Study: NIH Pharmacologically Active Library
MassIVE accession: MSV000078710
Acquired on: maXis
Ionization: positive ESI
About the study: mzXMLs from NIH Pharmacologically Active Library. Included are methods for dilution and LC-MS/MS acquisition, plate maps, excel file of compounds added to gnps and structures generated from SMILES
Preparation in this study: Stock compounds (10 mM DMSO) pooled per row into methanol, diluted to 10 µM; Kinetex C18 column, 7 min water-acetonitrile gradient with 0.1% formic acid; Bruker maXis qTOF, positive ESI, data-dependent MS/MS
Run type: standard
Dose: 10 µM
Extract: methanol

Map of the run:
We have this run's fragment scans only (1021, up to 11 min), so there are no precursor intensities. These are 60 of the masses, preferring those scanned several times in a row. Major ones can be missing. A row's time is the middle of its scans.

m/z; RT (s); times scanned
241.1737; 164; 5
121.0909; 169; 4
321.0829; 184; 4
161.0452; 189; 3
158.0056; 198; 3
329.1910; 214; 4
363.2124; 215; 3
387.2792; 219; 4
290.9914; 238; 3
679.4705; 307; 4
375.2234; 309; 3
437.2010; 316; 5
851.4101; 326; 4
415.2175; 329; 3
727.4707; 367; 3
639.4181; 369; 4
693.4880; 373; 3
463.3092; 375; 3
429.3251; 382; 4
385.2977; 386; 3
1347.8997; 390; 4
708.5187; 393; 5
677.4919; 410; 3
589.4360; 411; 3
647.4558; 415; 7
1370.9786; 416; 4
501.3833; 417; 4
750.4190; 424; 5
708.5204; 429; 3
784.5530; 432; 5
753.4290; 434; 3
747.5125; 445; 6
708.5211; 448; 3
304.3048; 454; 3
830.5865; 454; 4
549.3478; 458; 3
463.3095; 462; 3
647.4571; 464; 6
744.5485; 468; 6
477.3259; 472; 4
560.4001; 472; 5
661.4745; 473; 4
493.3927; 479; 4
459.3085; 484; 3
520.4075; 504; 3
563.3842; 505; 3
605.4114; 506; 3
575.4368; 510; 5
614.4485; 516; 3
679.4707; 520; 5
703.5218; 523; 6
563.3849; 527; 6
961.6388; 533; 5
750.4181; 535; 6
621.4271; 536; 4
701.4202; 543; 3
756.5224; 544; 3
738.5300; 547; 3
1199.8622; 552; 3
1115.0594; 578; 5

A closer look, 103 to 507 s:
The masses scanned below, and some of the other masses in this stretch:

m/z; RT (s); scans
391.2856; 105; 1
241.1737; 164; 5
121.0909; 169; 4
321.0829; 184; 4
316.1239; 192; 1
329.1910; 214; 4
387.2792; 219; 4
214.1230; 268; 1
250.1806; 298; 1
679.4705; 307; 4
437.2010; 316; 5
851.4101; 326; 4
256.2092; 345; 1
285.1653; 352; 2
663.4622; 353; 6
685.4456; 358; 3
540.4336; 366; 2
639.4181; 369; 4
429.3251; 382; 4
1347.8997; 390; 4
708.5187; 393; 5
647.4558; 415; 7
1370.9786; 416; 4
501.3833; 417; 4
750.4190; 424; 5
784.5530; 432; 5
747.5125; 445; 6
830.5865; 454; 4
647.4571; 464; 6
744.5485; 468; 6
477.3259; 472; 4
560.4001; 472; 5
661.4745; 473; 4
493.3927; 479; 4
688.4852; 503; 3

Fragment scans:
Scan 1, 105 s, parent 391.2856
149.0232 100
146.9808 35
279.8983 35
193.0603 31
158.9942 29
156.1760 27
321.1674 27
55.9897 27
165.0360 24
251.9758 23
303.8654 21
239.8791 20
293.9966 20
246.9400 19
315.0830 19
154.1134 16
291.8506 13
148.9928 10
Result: Best ion formula, uncertain: C24H39O4+. A better scan would help confirm this. Much of the strong signal is not assigned to this ion.

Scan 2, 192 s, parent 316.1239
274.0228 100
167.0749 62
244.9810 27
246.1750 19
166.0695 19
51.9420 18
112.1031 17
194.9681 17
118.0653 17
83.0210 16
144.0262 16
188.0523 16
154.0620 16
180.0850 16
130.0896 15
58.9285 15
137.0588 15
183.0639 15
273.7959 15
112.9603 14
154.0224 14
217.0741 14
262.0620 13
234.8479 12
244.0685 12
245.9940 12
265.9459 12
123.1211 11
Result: Best ion formula, uncertain: C17H19ClN3O+. A better scan would help confirm this. Much of the strong signal is not assigned to this ion.

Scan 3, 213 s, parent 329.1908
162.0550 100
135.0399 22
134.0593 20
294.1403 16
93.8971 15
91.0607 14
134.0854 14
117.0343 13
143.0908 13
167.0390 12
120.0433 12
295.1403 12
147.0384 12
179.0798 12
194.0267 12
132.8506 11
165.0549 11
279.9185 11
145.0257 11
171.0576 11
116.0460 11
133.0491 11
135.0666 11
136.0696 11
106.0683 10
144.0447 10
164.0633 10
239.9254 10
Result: Tentatively labetalol, CC(CCc1ccccc1)NCC(O)c1ccc(O)c(C(N)=O)c1 (C19H24N2O3, [M+H]+).
Fragment ions: 295.1403: C18H19N2O2+ | 179.0798: C9H11N2O2+ | 165.0549: C9H9O3+ | 162.0550: C9H8NO2+ | 144.0447: C9H6NO+ | 134.0593: C8H8NO+ | 120.0433: C7H6NO+ | 117.0343: C8H5O+

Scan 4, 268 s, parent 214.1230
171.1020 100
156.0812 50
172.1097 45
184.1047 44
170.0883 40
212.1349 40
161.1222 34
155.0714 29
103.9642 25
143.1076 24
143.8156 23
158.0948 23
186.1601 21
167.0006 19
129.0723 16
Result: Best ion formula, uncertain: C14H16NO+. Much of the strong signal is not assigned to this ion.

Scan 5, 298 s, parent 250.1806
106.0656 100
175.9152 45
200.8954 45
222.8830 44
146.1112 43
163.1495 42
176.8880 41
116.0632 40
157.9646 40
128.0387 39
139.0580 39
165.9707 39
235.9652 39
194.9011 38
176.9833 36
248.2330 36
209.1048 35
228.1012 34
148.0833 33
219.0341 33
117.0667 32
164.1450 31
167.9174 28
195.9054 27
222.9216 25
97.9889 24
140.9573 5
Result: Best ion formula, uncertain: C15H24NO2+. Much of the strong signal is not assigned to this ion.

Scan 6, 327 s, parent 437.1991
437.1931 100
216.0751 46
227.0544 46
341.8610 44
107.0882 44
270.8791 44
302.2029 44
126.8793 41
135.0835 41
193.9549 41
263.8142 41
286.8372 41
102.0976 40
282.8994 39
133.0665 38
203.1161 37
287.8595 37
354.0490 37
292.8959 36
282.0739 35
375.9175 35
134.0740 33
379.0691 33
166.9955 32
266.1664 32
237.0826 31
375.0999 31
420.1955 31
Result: Best ion formula, uncertain: C24H30NaO6+. This ion alone may not settle the call. Much of the strong signal is not assigned to this ion.

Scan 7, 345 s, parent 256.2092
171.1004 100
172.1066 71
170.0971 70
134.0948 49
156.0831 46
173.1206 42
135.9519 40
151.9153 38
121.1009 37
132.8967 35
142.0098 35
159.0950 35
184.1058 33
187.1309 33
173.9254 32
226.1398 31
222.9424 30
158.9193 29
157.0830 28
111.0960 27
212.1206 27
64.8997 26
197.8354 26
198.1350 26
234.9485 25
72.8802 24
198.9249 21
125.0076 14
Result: Best ion formula, uncertain: C18H26N+. A better scan would help confirm this. Much of the strong signal is not assigned to this ion.

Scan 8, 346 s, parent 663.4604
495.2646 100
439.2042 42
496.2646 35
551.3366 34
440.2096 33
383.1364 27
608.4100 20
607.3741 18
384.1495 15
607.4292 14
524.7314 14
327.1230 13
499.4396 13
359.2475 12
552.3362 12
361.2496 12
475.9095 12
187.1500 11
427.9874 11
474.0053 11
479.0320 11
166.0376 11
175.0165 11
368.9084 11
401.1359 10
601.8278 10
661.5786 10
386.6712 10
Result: Best ion formula, uncertain: C42H64O4P+. A better scan would help confirm this.
Fragment ions: 607.4292: C39H60O3P+ (loss of C3H4O) | 495.2646: C30H40O4P+ | 439.2042: C26H32O4P+ | 383.1364: C22H24O4P+
Structure candidates for C42H63O4P [M+H]+, most likely first: Tris(2,4-di-tert-butylphenyl)phosphate, CC(C)(C)c1ccc(OP(=O)(Oc2ccc(C(C)(C)C)cc2C(C)(C)C)Oc2ccc(C(C)(C)C)cc2C(C)(C)C)c(C(C)(C)C)c1: 0.16 | none of these: 0.84

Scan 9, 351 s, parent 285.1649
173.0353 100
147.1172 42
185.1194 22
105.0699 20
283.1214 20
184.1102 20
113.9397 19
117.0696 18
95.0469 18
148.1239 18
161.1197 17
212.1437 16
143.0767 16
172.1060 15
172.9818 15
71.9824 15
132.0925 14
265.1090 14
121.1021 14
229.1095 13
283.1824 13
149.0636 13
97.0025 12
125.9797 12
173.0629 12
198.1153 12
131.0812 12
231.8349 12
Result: Ion formula C15H26O3P+; adduct and structure open. A better scan would help confirm this.

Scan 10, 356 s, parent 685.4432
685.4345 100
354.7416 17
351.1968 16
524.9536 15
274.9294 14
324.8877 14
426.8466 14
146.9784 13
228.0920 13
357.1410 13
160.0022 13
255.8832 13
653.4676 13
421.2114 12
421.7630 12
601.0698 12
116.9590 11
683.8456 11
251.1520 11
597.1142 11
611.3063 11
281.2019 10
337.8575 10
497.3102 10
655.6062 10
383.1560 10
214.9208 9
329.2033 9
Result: Best ion formula, uncertain: C42H63NaO4P+. This ion alone may not settle the call. Much of the strong signal is not assigned to this ion.

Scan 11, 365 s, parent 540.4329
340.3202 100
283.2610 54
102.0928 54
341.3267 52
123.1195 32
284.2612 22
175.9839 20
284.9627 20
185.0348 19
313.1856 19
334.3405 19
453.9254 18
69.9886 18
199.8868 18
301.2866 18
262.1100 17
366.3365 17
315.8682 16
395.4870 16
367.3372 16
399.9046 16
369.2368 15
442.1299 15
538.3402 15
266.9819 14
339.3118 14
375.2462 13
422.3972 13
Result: Best ion formula, uncertain: C31H58NO6+. A better scan would help confirm this.

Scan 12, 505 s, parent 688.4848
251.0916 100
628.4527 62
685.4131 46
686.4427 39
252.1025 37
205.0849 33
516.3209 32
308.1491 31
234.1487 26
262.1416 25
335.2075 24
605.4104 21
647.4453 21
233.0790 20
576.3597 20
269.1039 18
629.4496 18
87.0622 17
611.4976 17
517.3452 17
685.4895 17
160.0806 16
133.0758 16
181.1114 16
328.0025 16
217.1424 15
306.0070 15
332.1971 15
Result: Best ion formula, uncertain: C44H67NO3P+. This ion alone may not settle the call.

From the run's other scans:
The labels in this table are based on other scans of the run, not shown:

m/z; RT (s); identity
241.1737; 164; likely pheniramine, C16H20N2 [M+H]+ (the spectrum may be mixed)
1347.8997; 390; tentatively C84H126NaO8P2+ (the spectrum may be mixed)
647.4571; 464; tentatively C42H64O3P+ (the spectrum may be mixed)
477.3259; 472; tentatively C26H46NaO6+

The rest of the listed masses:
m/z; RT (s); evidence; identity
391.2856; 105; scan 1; tentatively C24H39O4+ (the spectrum may be mixed)
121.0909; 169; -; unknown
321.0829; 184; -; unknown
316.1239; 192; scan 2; tentatively C17H19ClN3O+ (the spectrum may be mixed)
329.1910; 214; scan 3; tentatively labetalol, C19H24N2O3 [M+H]+
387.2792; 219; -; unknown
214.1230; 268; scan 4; tentatively C14H16NO+ (the spectrum may be mixed)
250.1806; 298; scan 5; tentatively C15H24NO2+ (the spectrum may be mixed)
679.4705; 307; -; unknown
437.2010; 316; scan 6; tentatively C24H30NaO6+ (the spectrum may be mixed)
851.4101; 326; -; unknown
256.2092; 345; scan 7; tentatively C18H26N+ (the spectrum may be mixed)
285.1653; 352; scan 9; probably C15H26O3P+
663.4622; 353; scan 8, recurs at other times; tentatively C42H64O4P+ (perhaps background, or a peak's tail)
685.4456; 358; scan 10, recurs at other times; tentatively C42H63NaO4P+ (the spectrum may be mixed) (perhaps background, or a peak's tail)
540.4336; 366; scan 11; tentatively C31H58NO6+
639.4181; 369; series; probably an ethoxylated polymer, in a series 44.026 Da apart in neutral mass
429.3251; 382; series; probably an ethoxylated polymer, in a series 44.026 Da apart in neutral mass
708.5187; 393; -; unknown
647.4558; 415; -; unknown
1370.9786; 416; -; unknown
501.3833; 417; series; probably an ethoxylated polymer, in a series 44.026 Da apart in neutral mass
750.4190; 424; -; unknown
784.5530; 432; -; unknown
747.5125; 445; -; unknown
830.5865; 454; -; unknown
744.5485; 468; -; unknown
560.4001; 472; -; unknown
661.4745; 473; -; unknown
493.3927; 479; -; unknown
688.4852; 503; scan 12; tentatively C44H67NO3P+